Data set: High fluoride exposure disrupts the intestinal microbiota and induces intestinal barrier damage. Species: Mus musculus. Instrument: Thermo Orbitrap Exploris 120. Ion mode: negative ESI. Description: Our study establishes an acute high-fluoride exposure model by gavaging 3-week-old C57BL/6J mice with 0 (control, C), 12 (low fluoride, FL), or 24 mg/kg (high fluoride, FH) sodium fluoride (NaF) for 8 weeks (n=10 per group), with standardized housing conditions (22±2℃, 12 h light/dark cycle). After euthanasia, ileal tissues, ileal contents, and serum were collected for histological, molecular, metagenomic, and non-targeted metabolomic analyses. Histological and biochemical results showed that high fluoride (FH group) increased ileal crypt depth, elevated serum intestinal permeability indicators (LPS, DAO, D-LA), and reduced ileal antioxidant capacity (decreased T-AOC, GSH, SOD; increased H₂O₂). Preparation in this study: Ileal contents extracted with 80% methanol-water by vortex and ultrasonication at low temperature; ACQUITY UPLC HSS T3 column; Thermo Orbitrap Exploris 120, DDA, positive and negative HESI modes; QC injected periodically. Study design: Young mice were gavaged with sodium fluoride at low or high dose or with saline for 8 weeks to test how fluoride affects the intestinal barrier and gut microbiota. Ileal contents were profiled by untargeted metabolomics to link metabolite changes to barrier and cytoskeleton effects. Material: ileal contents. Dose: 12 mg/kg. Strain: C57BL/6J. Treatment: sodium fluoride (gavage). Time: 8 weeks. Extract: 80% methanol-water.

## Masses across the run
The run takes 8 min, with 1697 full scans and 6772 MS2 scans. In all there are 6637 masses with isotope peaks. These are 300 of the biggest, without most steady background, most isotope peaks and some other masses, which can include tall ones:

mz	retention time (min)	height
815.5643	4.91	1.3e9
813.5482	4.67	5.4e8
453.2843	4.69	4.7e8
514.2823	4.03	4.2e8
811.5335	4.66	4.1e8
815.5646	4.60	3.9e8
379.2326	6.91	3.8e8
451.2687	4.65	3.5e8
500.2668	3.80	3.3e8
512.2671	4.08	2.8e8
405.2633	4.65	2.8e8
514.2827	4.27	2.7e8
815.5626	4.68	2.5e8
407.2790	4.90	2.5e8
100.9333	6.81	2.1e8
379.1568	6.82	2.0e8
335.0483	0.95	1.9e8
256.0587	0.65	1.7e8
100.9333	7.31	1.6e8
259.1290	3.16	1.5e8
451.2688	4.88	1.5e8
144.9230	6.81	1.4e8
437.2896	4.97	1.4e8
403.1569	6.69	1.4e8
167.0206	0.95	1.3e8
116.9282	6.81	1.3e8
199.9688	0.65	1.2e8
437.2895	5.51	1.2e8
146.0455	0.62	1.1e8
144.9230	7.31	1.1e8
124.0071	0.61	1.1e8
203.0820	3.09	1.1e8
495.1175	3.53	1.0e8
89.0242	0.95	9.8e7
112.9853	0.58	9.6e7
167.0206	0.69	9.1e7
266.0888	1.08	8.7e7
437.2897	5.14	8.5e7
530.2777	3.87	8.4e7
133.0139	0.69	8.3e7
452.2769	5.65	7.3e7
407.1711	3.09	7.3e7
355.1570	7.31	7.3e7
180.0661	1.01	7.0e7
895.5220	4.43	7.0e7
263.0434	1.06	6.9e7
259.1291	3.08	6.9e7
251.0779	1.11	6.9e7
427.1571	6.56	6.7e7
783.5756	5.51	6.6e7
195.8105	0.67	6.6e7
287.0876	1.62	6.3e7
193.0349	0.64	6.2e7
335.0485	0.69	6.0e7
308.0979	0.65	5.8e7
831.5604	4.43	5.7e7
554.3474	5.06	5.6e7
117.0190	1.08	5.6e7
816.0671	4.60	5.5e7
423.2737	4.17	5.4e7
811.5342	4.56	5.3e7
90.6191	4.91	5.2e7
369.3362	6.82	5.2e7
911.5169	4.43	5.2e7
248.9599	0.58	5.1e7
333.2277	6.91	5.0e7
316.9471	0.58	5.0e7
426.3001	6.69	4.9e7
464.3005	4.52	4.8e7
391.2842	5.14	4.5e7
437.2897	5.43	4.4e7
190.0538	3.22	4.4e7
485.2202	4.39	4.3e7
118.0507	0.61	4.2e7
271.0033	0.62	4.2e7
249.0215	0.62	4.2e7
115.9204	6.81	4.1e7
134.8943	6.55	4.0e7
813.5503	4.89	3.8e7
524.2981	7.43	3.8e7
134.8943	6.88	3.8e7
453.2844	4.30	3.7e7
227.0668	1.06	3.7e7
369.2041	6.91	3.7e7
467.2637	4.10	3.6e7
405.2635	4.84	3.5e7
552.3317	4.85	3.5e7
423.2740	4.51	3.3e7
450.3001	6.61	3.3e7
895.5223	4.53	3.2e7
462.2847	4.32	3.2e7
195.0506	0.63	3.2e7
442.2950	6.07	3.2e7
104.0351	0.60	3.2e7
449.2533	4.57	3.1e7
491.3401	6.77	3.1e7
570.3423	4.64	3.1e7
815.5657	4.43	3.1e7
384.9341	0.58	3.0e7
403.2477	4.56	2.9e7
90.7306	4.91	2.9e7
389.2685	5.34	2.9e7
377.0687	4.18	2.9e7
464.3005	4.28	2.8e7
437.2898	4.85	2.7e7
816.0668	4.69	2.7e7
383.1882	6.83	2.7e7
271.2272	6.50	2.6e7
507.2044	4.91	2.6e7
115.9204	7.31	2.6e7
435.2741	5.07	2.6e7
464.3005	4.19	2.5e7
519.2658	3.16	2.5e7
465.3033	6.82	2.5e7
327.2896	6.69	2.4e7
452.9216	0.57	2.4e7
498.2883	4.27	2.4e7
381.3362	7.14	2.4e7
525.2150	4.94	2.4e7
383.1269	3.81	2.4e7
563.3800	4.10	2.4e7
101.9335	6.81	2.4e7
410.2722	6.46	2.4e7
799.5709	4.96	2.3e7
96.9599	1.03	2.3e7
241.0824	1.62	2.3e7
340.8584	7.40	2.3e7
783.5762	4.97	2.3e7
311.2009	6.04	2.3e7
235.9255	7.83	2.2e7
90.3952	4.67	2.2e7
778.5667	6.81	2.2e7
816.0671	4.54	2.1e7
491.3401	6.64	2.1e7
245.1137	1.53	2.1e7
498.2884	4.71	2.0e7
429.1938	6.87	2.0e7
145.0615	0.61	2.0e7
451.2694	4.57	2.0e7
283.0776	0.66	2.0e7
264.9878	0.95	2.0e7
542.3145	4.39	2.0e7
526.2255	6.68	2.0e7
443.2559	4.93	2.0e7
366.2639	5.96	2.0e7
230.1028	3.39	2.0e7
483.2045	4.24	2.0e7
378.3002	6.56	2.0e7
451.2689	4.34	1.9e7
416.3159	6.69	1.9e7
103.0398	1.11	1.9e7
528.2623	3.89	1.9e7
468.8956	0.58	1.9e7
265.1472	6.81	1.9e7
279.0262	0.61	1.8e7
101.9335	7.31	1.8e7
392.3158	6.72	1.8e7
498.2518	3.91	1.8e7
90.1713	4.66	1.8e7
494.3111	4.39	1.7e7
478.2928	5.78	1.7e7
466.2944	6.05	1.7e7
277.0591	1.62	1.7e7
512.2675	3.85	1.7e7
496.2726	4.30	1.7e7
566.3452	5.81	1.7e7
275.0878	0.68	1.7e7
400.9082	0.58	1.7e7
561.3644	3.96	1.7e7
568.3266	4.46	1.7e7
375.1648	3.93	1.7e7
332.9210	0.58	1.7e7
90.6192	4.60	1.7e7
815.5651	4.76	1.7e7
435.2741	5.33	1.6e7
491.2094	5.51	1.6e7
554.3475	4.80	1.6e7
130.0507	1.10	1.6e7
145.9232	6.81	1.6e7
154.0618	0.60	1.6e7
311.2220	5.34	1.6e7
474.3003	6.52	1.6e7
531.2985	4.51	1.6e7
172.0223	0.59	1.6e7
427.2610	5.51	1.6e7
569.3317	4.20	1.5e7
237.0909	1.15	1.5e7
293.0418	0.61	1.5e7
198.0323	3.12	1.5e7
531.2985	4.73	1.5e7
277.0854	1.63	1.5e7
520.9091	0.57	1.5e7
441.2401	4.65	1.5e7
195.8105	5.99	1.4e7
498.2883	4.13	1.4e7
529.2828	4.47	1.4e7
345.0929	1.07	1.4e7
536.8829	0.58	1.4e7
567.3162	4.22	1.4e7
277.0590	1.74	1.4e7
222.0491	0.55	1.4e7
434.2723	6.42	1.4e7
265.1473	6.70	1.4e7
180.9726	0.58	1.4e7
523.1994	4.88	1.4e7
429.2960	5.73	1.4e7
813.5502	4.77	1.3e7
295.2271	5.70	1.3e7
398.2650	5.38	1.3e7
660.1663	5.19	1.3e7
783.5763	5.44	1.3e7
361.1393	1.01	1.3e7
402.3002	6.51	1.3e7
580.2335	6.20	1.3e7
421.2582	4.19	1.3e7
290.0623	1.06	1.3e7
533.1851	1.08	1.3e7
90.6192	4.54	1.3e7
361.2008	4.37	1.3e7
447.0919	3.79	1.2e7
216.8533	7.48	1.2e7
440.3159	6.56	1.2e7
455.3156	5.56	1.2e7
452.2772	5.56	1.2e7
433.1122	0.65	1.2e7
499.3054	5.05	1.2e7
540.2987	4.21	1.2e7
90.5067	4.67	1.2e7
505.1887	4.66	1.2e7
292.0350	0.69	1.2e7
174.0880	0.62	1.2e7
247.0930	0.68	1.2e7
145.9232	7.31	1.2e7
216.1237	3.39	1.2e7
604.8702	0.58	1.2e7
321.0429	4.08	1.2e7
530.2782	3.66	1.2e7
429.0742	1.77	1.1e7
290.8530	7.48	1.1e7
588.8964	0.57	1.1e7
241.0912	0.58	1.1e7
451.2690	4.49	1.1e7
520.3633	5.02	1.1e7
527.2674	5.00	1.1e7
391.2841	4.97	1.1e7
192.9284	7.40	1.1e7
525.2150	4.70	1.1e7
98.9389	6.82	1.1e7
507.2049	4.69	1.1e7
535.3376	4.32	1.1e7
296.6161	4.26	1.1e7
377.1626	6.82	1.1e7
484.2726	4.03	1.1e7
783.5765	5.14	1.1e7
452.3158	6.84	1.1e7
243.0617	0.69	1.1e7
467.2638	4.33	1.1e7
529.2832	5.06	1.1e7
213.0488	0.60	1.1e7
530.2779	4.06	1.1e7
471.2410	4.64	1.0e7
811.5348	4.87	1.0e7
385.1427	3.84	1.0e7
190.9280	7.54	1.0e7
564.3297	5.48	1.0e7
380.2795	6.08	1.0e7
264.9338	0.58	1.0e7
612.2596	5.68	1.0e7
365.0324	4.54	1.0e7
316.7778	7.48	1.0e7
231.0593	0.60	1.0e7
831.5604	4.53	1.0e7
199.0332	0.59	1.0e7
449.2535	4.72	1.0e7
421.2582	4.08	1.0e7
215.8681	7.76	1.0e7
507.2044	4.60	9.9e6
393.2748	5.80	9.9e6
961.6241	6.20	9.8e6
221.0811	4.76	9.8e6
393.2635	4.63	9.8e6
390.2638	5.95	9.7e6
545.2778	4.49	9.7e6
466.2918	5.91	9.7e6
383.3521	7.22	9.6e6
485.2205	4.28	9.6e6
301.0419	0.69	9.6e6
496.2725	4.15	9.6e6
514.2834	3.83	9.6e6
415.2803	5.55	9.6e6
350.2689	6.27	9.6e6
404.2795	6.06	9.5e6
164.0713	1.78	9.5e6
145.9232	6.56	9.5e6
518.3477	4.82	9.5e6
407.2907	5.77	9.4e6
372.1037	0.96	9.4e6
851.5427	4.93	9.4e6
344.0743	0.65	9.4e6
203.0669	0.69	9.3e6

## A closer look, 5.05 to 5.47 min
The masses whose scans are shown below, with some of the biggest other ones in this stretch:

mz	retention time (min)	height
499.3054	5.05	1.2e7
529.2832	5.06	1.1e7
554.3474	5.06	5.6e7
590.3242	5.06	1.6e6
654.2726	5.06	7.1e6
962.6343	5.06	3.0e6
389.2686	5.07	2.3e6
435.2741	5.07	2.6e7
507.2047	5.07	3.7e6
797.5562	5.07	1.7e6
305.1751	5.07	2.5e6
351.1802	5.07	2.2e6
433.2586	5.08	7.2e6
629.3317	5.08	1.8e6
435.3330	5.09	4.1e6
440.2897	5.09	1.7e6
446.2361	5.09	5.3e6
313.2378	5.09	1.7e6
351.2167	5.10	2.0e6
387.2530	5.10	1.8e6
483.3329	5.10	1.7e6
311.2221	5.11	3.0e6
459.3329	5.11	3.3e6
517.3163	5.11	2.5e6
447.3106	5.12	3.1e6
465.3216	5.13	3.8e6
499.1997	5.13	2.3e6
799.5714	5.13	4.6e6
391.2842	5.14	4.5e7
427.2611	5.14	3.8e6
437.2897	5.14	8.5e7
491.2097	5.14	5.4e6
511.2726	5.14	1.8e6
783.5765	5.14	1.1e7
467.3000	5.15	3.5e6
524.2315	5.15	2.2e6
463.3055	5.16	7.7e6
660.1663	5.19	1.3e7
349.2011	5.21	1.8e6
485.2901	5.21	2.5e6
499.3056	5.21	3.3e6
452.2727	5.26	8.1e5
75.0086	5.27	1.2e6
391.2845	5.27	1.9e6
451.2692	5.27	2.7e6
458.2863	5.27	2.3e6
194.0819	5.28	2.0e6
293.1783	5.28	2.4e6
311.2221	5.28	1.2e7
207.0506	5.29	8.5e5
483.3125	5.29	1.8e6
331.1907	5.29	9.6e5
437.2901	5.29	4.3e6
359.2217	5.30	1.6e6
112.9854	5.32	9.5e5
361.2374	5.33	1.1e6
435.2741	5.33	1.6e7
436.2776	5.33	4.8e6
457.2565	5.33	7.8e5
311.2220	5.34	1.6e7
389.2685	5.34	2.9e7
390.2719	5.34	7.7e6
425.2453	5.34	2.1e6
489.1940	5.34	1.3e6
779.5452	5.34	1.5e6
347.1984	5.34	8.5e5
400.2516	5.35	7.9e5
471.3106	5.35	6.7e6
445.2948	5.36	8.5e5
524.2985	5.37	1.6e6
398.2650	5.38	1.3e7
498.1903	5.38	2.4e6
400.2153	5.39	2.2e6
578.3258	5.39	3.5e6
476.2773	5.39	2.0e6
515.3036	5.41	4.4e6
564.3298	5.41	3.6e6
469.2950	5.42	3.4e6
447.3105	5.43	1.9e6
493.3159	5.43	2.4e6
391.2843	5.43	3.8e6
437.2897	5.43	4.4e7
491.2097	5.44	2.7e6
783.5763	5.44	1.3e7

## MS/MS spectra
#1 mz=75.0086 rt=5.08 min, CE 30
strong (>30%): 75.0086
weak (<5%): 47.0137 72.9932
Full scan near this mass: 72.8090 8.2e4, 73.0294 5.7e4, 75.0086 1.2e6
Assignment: Likely formula C2H4O3 ([M-H]-, ion C2H3O3-). This scan alone may not settle the call.
Fragment ions: m/z 47.0137 CH3O2- (CO lost); m/z 75.0086 C2H3O3- precursor
Possible structures for C2H4O3 [M-H]- (probability): Glycolic acid, O=C(O)CO 0.43; oxirane-2,3-diol, OC1OC1O 0.07; Peracetic acid, CC(=O)OO 0.07; something else 0.43

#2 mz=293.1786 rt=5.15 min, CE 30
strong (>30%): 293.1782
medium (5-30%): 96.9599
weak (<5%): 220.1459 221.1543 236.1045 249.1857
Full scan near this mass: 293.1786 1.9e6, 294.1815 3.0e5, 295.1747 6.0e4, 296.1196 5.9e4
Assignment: Tentatively Myristyl sulfate, CCCCCCCCCCCCCCOS(=O)(=O)O or a related isomer (C14H30O4S, [M-H]-). Class: Organic sulfuric acids and derivatives.
Fragment ions: m/z 96.9599 HO4S- (C14H28 lost); m/z 221.1543 C14H21O2-; m/z 293.1782 C14H29O4S- precursor
Possible structures for C14H30O4S [M-H]- (probability): Myristyl sulfate, CCCCCCCCCCCCCCOS(=O)(=O)O 0.41; sodium-tetradecyl-sulfate, CCCCC(CC)CCC(CC(C)C)OS(=O)(=O)O 0.26; 7-methyltridecyl hydrogen sulfate, CCCCCCC(C)CCCCCCOS(=O)(=O)O 0.03; something else 0.30

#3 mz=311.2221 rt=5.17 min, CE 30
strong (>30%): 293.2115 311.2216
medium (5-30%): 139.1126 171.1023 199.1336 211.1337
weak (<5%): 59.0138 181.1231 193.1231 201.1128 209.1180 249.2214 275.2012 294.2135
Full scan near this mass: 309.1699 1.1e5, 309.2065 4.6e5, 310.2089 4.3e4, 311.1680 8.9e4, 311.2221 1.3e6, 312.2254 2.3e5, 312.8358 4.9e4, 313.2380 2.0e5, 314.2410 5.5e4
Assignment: Likely formula C18H32O4 ([M-H]-, ion C18H31O4-). Class: Fatty Acyls.
Fragment ions: m/z 139.1126 C9H15O- (C9H16O3 lost); m/z 171.1023 C9H15O3- (C9H16O lost); m/z 193.1231 C12H17O2- (C6H14O2 lost); m/z 199.1336 C11H19O3- (C7H12O lost); m/z 201.1128 C10H17O4- (C8H14 lost); m/z 211.1337 C12H19O3- (C6H12O lost); m/z 293.2115 C18H29O3- (H2O lost); m/z 311.2216 C18H31O4- precursor

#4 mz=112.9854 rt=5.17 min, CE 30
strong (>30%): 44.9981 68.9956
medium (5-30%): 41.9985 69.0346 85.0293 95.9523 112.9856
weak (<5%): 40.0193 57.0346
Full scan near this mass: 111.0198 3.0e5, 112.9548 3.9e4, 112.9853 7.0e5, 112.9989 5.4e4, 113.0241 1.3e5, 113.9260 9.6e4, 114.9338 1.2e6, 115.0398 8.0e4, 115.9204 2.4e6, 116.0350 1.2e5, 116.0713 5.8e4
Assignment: Composition C2F3O2-; not identified further. Some main peaks are unassigned, so the spectrum may be mixed.

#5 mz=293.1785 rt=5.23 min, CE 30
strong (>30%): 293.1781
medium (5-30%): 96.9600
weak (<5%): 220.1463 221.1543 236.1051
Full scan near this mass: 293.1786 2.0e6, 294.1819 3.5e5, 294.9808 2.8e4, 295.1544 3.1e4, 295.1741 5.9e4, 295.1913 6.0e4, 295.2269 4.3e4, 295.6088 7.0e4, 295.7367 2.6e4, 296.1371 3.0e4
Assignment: Tentatively Myristyl sulfate, CCCCCCCCCCCCCCOS(=O)(=O)O or a related isomer (C14H30O4S, [M-H]-). Class: Organic sulfuric acids and derivatives.
Fragment ions: m/z 96.9600 HO4S- (C14H28 lost); m/z 221.1543 C14H21O2-; m/z 293.1781 C14H29O4S- precursor

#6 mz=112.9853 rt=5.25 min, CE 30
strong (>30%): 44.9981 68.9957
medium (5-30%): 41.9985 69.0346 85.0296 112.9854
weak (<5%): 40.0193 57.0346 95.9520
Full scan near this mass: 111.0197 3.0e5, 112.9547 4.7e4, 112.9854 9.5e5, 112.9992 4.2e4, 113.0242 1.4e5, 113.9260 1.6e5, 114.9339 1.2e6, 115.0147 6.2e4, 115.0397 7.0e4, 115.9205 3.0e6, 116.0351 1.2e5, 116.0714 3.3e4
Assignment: Composition C2F3O2-; not identified further. Some main peaks are unassigned, so the spectrum may be mixed.

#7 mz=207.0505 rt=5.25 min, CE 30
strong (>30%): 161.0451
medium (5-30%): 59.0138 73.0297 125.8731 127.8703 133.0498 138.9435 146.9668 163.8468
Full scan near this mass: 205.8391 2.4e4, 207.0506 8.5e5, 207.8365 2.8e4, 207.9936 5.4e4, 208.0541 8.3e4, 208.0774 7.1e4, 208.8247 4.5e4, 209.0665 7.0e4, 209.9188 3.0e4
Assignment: Composition C7H11O7-; not identified further.
Fragment ions: m/z 59.0138 C2H3O2- (C5H8O5 lost); m/z 73.0297 C3H5O2- (C4H6O5 lost); m/z 133.0498 C5H9O4- (C2H2O3 lost); m/z 161.0451 C6H9O5- (CH2O2 lost)

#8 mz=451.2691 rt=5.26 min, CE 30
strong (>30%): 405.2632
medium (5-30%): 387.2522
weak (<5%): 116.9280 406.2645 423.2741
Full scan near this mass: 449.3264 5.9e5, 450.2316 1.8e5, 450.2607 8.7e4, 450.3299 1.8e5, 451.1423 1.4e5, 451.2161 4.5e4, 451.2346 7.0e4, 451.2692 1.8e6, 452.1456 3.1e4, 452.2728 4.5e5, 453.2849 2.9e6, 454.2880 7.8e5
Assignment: Composition C25H39O7-; not identified further. Class: Steroids and steroid derivatives.
Fragment ions: m/z 387.2522 C24H35O4- (CH2O2 + H2O lost); m/z 405.2632 C24H37O5- (CH2O2 lost)

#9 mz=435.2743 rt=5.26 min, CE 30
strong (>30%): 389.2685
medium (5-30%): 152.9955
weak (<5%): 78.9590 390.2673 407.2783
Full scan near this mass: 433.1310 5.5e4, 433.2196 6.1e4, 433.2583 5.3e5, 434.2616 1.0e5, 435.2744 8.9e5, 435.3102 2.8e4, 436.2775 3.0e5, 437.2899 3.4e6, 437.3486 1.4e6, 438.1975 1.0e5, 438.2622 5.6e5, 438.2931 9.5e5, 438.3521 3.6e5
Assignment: Composition C25H39O6-; not identified further. Class: Steroids and steroid derivatives.
Fragment ions: m/z 389.2685 C24H37O4- (CH2O2 lost)

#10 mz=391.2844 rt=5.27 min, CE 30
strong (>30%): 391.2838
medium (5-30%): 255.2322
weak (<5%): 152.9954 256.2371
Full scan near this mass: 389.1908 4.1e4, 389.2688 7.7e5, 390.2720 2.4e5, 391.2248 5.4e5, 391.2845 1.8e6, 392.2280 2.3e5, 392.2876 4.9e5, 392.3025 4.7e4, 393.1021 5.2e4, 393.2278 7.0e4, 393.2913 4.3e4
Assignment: Composition C24H39O4-; not identified further. Class: Steroids and steroid derivatives.
Fragment ions: m/z 255.2322 C16H31O2- (C8H8O2 lost); m/z 391.2838 C24H39O4- precursor

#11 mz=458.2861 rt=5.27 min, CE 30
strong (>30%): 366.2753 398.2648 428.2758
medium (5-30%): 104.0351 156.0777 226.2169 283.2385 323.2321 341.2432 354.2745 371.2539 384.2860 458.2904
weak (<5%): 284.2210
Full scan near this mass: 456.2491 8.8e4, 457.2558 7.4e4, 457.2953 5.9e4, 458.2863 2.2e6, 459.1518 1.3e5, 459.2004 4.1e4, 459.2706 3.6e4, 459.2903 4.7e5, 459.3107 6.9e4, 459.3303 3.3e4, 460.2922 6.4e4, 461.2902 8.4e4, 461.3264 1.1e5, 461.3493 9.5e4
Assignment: Composition C22H40N3O7-; not identified further. Class: Polypeptides.
Fragment ions: m/z 104.0351 C3H6NO3-; m/z 156.0777 C6H10N3O2-; m/z 226.2169 C14H28NO-; m/z 283.2385 C16H31N2O2- (C6H9NO5 lost); m/z 341.2432 C18H33N2O4- (C4H7NO3 lost); m/z 354.2745 C19H36N3O3- (C3H4O4 lost); m/z 366.2753 C20H36N3O3- (C2H4O4 lost); m/z 371.2539 C19H35N2O5- (C3H5NO2 lost); m/z 384.2860 C20H38N3O4- (C2H2O3 lost); m/z 398.2648 C20H36N3O5- (C2H4O2 lost); m/z 428.2758 C21H38N3O6- (CH2O lost); m/z 458.2904 C22H40N3O7- precursor

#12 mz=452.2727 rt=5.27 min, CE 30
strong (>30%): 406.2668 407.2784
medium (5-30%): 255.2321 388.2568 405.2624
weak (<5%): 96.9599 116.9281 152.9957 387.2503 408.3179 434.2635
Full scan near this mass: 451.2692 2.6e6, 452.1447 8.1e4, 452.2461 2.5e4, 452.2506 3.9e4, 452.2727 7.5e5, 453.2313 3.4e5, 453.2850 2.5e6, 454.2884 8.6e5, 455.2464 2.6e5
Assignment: Composition C25H39O7-; not identified further. What was isolated is the M+1 isotope of that ion.

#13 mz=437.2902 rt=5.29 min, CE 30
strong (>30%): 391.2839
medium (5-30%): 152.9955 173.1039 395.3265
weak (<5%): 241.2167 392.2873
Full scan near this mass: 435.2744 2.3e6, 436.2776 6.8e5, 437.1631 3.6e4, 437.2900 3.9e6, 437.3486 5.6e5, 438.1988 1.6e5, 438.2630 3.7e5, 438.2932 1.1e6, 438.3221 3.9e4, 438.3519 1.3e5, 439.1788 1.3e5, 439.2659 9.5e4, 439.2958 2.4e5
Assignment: Tentative composition C25H41O6-. Class: Steroids and steroid derivatives.
Fragment ions: m/z 241.2167 C15H29O2- (C10H12O4 lost); m/z 391.2839 C24H39O4- (CH2O2 lost)

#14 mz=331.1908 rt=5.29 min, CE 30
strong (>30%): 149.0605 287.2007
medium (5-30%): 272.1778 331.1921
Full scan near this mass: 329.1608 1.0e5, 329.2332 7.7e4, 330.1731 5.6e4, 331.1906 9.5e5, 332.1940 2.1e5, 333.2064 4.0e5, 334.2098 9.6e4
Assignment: Likely formula C20H28O4 ([M-H]-, ion C20H27O4-).
Fragment ions: m/z 149.0605 C9H9O2- (C11H18O2 lost); m/z 272.1778 C18H24O2-•; m/z 287.2007 C19H27O2- (CO2 lost); m/z 331.1921 C20H27O4- precursor
Possible structures for C20H28O4 [M-H]- (probability): 7'-carboxy-gamma-tocotrienol, CC(=CCCC1(C)CCc2cc(O)c(C)c(C)c2O1)CCC(=O)O 0.39; CCOC(=O)C(C)=CCCC1(C)CCc2cc(O)c(C)c(C)c2O1 0.20; CC(C)=CCc1c(O)c(C)c(C)c2c1CCC(C)(CCC(=O)O)O2 0.04; something else 0.37

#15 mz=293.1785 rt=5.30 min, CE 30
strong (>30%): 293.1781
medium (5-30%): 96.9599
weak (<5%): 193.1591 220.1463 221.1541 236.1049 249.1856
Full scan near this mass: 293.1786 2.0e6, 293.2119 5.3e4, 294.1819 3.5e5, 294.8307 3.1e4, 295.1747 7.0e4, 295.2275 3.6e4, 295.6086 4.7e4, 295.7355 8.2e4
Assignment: Tentatively Myristyl sulfate, CCCCCCCCCCCCCCOS(=O)(=O)O or a related isomer (C14H30O4S, [M-H]-). Class: Organic sulfuric acids and derivatives. This scan alone may not settle the call.
Fragment ions: m/z 96.9599 HO4S- (C14H28 lost); m/z 193.1591 C13H21O-; m/z 221.1541 C14H21O2-; m/z 293.1781 C14H29O4S- precursor

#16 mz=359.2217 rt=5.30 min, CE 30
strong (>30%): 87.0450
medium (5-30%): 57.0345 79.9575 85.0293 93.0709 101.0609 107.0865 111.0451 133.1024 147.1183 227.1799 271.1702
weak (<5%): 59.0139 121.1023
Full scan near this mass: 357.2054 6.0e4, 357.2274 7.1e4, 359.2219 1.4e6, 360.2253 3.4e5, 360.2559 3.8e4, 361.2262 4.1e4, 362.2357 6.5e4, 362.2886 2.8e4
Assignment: A weak lead: FA 22:6;O2, C22H32O4, [M-H]-.
Fragment ions: m/z 57.0345 C3H5O-; m/z 59.0139 C2H3O2-; m/z 85.0293 C4H5O2-; m/z 87.0450 C4H7O2-; m/z 93.0709 C7H9-; m/z 101.0609 C5H9O2-; m/z 107.0865 C8H11-; m/z 111.0451 C6H7O2-; m/z 121.1023 C9H13-; m/z 133.1024 C10H13-; m/z 147.1183 C11H15-; m/z 227.1799 C17H23- (C5H8O4 lost); m/z 271.1702 C18H23O2- (C4H8O2 lost)

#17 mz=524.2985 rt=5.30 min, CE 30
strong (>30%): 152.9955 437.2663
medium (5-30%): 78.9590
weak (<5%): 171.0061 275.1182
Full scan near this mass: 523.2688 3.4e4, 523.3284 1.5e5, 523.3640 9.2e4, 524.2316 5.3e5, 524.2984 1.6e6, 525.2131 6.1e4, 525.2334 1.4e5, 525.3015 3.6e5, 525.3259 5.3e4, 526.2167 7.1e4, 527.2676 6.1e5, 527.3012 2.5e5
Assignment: A weak lead: LPS 18:0, C24H48NO9P, [M-H]-.
Fragment ions: m/z 78.9590 O3P-; m/z 152.9955 C3H6O5P-; m/z 171.0061 C3H8O6P-; m/z 437.2663 C21H42O7P- (C3H5NO2 lost)

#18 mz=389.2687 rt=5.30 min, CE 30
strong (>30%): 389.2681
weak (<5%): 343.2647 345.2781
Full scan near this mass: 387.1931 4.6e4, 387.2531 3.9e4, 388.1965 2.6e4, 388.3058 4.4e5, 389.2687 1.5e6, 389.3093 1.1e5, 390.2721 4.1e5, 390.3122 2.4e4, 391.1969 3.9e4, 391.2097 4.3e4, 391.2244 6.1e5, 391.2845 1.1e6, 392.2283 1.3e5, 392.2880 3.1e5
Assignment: Elutes with scan 9, and together they fit one molecule, C24H38O4, as [M+HCOO]- there and [M-H]- here. The ion is then C24H37O4-.

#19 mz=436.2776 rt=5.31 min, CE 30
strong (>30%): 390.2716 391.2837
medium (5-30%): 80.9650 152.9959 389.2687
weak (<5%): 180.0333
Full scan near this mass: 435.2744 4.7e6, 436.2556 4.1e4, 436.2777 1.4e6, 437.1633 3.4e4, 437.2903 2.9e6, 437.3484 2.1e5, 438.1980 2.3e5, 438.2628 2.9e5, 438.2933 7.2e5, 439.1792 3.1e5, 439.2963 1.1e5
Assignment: Composition C25H39O6-; not identified further. What was isolated is the M+1 isotope of that ion.

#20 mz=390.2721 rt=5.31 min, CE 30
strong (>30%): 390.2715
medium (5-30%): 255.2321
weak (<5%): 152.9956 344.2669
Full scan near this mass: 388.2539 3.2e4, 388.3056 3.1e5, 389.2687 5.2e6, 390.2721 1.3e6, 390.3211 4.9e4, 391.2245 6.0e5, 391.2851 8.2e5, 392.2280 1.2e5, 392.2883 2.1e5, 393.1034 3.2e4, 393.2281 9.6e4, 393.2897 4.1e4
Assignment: Composition C24H37O4-; not identified further. What was isolated is the M+1 isotope of that ion.

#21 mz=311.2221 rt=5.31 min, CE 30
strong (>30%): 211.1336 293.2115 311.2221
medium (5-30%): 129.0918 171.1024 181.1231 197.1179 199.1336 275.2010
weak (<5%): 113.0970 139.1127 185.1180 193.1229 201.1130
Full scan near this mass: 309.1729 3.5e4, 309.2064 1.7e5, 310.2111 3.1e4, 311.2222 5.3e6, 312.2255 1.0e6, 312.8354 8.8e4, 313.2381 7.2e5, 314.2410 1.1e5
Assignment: Composition C18H31O4-; not identified further.
Fragment ions: m/z 113.0970 C7H13O- (C11H18O3 lost); m/z 129.0918 C7H13O2- (C11H18O2 lost); m/z 139.1127 C9H15O- (C9H16O3 lost); m/z 171.1024 C9H15O3- (C9H16O lost); m/z 181.1231 C11H17O2- (C7H14O2 lost); m/z 185.1180 C10H17O3- (C8H14O lost); m/z 193.1229 C12H17O2- (C6H14O2 lost); m/z 197.1179 C11H17O3- (C7H14O lost); m/z 199.1336 C11H19O3- (C7H12O lost); m/z 201.1130 C10H17O4- (C8H14 lost); m/z 211.1336 C12H19O3- (C6H12O lost); m/z 275.2010 C18H27O2- (2 H2O lost); m/z 293.2115 C18H29O3- (H2O lost); m/z 311.2221 C18H31O4- precursor

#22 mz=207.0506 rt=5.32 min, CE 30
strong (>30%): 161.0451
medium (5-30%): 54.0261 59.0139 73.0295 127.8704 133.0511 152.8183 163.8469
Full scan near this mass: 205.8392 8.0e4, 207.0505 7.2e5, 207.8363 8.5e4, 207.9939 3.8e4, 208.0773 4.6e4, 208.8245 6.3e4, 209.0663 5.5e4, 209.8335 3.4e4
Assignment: Composition C7H11O7-; not identified further.
Fragment ions: m/z 59.0139 C2H3O2- (C5H8O5 lost); m/z 73.0295 C3H5O2- (C4H6O5 lost); m/z 133.0511 C5H9O4- (C2H2O3 lost); m/z 161.0451 C6H9O5- (CH2O2 lost)

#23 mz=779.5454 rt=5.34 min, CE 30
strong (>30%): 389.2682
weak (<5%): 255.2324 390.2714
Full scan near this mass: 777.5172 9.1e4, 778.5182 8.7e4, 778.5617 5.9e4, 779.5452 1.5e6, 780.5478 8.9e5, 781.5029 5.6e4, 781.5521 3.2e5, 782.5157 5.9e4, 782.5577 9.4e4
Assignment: Appears at about the same time as scan 9, and the two masses fit one molecule, C24H38O4, as [M+HCOO]- there and [2M-H]- here. That would make the ion C48H75O8-.
Fragment ions: m/z 389.2682 C24H37O4-

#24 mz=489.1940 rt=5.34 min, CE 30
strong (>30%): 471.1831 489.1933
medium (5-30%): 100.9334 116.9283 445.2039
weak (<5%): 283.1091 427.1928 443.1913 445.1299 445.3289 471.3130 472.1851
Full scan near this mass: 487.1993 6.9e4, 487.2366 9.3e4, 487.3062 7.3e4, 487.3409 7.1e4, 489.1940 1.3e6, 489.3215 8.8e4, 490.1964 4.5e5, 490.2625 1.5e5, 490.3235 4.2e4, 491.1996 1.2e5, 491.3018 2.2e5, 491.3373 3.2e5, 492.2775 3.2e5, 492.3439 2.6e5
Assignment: Neutral losses: H2O to 471.1831, CO2 to 445.2039. Formula candidates: C26H33O7S- 0.24.

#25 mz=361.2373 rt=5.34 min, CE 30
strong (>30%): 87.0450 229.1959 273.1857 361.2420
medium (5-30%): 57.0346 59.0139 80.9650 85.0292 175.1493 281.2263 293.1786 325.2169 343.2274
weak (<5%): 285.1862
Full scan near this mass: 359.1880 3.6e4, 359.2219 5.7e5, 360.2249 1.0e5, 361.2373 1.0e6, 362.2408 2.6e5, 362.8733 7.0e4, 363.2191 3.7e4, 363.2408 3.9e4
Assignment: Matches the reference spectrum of FA 22:5;O2: C22H34O4, ion [M-H]-. Only the carbons, unsaturation and extra oxygens of the chain are known. Class: fatty acid.
Fragment ions: m/z 57.0346 C3H5O-; m/z 59.0139 C2H3O2-; m/z 85.0292 C4H5O2-; m/z 87.0450 C4H7O2-; m/z 175.1493 C13H19- (C9H14O4 lost); m/z 229.1959 C17H25- (C5H8O4 lost); m/z 273.1857 C18H25O2- (C4H8O2 lost); m/z 281.2263 C21H29- (CH4O4 lost); m/z 285.1862 C19H25O2- (C3H8O2 lost); m/z 325.2169 C22H29O2- (2 H2O lost); m/z 343.2274 C22H31O3- (H2O lost)

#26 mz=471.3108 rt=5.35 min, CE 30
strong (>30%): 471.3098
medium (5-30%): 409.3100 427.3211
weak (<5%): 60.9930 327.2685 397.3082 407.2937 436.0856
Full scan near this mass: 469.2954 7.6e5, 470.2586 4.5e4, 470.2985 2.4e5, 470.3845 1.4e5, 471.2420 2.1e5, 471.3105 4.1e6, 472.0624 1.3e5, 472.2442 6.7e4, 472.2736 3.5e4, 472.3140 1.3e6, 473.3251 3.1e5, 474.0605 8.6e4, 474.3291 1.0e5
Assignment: Composition C29H43O5-; not identified further.
Fragment ions: m/z 60.9930 CHO3-; m/z 327.2685 C23H35O- (C6H8O4 lost); m/z 407.2937 C28H39O2- (CH2O2 + H2O lost); m/z 409.3100 C28H41O2- (CH2O3 lost); m/z 427.3211 C28H43O3- (CO2 lost); m/z 471.3098 C29H43O5- precursor

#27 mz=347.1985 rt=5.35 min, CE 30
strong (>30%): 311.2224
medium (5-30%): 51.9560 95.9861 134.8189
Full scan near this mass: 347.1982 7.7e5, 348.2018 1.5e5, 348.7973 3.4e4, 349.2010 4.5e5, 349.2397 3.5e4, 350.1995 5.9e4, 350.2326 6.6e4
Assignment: Composition C18H32ClO4-; not identified further.
Fragment ions: m/z 311.2224 C18H31O4- (HCl lost)

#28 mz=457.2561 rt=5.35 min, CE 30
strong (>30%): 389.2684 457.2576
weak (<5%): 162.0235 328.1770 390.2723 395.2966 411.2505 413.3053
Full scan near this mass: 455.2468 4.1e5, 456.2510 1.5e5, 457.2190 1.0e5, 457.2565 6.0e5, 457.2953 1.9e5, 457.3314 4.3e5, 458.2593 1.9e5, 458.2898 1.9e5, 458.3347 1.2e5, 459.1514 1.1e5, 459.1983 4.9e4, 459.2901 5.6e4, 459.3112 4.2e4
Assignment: Comes out with scan 9, and the two masses fit one molecule, C24H38O4, as [M+HCOO]- there and [M-H+HCOONa]- here. So this ion is probably C25H38NaO6-.
Fragment ions: m/z 389.2684 C24H37O4- (CHNaO2 lost); m/z 411.2505 C24H36NaO4- (CH2O2 lost); m/z 457.2576 C25H38NaO6- precursor

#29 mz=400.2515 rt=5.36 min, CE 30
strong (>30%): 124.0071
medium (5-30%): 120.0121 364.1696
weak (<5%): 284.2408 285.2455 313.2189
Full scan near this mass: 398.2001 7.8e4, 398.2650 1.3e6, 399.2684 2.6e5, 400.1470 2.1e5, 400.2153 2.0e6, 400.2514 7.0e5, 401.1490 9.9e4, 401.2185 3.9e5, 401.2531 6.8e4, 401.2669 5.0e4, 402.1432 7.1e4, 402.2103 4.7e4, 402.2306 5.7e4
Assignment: Formula candidates: C21H38NO4S- 0.87. The first would be C21H39NO4S as [M-H]-. If C21H38NO4S-: assigned product ions: 124.0071 C2H6NO3S-, 120.0121 C3H6NO2S-. The spectrum may be mixed.

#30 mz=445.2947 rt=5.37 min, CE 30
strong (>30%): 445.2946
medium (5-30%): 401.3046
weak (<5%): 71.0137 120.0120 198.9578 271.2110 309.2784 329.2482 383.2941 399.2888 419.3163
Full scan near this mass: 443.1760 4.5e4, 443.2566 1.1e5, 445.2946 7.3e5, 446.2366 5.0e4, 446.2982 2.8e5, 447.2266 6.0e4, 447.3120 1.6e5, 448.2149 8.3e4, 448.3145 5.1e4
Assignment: Composition C27H41O5-; not identified further.
Fragment ions: m/z 329.2482 C22H33O2- (C5H8O3 lost); m/z 383.2941 C26H39O2- (CH2O3 lost); m/z 399.2888 C26H39O3- (CH2O2 lost); m/z 401.3046 C26H41O3- (CO2 lost); m/z 445.2946 C27H41O5- precursor

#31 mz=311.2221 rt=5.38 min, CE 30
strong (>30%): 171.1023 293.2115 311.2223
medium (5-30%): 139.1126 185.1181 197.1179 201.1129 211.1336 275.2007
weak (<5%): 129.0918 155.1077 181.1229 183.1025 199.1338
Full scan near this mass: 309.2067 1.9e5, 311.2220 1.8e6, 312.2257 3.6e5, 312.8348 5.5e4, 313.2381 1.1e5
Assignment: Composition C18H31O4-; not identified further.
Fragment ions: m/z 129.0918 C7H13O2- (C11H18O2 lost); m/z 139.1126 C9H15O- (C9H16O3 lost); m/z 155.1077 C9H15O2- (C9H16O2 lost); m/z 171.1023 C9H15O3- (C9H16O lost); m/z 181.1229 C11H17O2- (C7H14O2 lost); m/z 183.1025 C10H15O3- (C8H16O lost); m/z 185.1181 C10H17O3- (C8H14O lost); m/z 197.1179 C11H17O3- (C7H14O lost); m/z 199.1338 C11H19O3- (C7H12O lost); m/z 201.1129 C10H17O4- (C8H14 lost); m/z 211.1336 C12H19O3- (C6H12O lost); m/z 275.2007 C18H27O2- (2 H2O lost); m/z 293.2115 C18H29O3- (H2O lost); m/z 311.2223 C18H31O4- precursor

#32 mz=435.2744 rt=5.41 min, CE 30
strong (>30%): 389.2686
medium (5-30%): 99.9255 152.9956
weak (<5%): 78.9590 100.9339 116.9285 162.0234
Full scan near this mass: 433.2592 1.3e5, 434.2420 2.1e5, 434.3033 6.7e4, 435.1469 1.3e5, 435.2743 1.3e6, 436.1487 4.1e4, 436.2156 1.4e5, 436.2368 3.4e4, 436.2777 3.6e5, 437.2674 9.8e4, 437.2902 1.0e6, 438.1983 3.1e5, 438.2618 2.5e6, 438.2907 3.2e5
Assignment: Composition C25H39O6-; not identified further. Class: Steroids and steroid derivatives.
Fragment ions: m/z 389.2686 C24H37O4- (CH2O2 lost)

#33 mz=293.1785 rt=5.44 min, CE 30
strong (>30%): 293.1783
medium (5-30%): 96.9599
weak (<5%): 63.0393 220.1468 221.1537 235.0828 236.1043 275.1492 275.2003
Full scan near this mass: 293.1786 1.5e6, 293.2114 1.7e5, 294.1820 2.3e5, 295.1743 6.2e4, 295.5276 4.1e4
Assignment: Likely formula C14H30O4S ([M-H]-, ion C14H29O4S-). Class: Organic sulfuric acids and derivatives.
Fragment ions: m/z 96.9599 HO4S- (C14H28 lost); m/z 221.1537 C14H21O2-; m/z 293.1783 C14H29O4S- precursor

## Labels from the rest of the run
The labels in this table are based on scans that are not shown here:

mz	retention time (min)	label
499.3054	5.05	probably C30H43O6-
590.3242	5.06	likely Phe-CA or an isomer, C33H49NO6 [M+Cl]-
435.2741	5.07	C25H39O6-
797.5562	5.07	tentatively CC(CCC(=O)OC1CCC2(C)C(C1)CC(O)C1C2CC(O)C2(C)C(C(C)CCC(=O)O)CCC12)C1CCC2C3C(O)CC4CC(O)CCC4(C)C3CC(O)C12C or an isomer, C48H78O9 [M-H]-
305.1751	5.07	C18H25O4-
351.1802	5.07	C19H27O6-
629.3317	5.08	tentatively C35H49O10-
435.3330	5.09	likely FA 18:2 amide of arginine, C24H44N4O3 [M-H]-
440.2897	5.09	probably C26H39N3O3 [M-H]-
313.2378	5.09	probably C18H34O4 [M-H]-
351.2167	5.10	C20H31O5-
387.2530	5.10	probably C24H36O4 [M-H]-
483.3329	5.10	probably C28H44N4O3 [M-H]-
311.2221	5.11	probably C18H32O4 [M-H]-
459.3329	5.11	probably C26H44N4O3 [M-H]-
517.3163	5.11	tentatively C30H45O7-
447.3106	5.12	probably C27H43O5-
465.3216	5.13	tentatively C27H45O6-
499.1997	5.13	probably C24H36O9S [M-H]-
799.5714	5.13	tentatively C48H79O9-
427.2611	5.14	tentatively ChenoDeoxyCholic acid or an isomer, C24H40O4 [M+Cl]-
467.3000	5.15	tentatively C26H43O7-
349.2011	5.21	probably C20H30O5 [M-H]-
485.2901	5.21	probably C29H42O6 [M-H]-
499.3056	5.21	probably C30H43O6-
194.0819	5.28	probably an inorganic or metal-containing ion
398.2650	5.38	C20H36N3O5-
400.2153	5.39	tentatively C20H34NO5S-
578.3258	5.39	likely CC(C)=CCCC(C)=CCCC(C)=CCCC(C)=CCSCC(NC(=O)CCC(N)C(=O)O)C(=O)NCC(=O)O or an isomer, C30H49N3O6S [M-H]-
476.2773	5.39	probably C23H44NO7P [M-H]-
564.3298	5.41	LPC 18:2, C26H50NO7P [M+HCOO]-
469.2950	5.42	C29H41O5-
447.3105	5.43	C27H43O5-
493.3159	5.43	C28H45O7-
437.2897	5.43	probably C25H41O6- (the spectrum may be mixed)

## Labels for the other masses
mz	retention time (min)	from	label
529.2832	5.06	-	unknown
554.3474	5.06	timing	probably [M-H]- of the molecule that gives 590.3242 (likely Phe-CA or an isomer)
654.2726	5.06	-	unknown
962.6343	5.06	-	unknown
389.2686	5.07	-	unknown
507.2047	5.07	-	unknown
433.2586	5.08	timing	probably [M+HCOO]- of the molecule that gives 387.2530 (C24H36O4)
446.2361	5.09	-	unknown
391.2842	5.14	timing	probably [M-H]- of the molecule that gives 427.2611 (tentatively ChenoDeoxyCholic acid or an isomer)
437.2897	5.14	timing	probably [M+HCOO]- of the molecule that gives 427.2611 (tentatively ChenoDeoxyCholic acid or an isomer)
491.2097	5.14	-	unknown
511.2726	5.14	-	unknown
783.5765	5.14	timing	probably [2M-H]- of the molecule that gives 427.2611 (tentatively ChenoDeoxyCholic acid or an isomer)
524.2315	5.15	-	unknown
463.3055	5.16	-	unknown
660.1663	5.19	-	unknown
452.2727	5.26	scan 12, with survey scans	probably an isotope peak of 451.2692
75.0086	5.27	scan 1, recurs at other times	probably C2H4O3 [M-H]- (perhaps background, or a peak's tail)
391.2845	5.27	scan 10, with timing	C24H39O4-, probably an in-source fragment of the molecule that gives 437.2901 (tentatively C25H41O6-)
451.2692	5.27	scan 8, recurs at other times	C25H39O7- (perhaps background, or a peak's tail)
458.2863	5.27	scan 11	C22H40N3O7-
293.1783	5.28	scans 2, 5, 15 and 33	tentatively Myristyl sulfate or an isomer, C14H30O4S [M-H]-, usually a lab contaminant
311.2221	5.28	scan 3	probably C18H32O4 [M-H]-
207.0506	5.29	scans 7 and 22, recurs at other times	C7H11O7- (perhaps background, or a peak's tail)
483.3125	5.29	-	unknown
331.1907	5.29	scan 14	probably C20H28O4 [M-H]-
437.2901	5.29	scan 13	tentatively C25H41O6-
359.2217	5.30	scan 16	tentatively FA 22:6;O2, C22H32O4 [M-H]-
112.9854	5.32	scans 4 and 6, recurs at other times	probably C2F3O2- (the spectrum may be mixed) (perhaps background, or a peak's tail)
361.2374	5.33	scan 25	putatively FA 22:5;O2, C22H34O4 [M-H]-
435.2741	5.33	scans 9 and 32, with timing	probably [M+HCOO]- of the molecule that gives 389.2685 (C24H38O4)
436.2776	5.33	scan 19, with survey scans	probably an isotope peak of 435.2741
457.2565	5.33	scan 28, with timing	probably [M-H+HCOONa]- of the molecule that gives 389.2685 (C24H38O4)
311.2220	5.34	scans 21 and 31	C18H31O4-
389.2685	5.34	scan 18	probably C24H37O4-, which with 435.2741, 425.2453, 457.2565 and 779.5452 fits [M-H]- of C24H38O4
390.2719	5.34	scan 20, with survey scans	probably an isotope peak of 389.2685
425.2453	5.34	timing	probably [M+Cl]- of the molecule that gives 389.2685 (C24H38O4)
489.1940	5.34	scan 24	unknown
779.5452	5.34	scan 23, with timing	probably [2M-H]- of the molecule that gives 389.2685 (C24H38O4)
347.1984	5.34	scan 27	C18H32ClO4-
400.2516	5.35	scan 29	unknown
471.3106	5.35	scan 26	C29H43O5-
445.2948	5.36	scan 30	C27H41O5-
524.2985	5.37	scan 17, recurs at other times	tentatively LPS 18:0, C24H48NO9P [M-H]- (perhaps background, or a peak's tail)
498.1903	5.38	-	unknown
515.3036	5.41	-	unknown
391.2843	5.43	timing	probably [M-H]- of the molecule that gives 437.2897 (C24H40O4)
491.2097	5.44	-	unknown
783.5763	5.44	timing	probably [2M-H]- of the molecule that gives 437.2897 (C24H40O4)

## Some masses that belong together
- At 5.06 min, 2 masses probably come from one molecule, likely Phe-CA or an isomer (C33H49NO6): 590.3242 [M+Cl]- and 554.3474 [M-H]-.
- At 5.10 min, 2 masses probably come from one molecule, C24H36O4: 387.2530 [M-H]- and 433.2586 [M+HCOO]-.
- At 5.14 min, 4 masses probably come from one molecule, tentatively ChenoDeoxyCholic acid or an isomer (C24H40O4): 427.2611 [M+Cl]-, 391.2842 [M-H]-, 437.2897 [M+HCOO]- and 783.5765 [2M-H]-.
- At 5.34 min, 5 masses probably come from one molecule, C24H38O4: 389.2685 [M-H]-, 435.2741 [M+HCOO]-, 425.2453 [M+Cl]-, 457.2565 [M-H+HCOONa]- and 779.5452 [2M-H]-.
- At 5.43 min, 3 masses probably come from one molecule, C24H40O4: 437.2897 [M+HCOO]-, 391.2843 [M-H]- and 783.5763 [2M-H]-.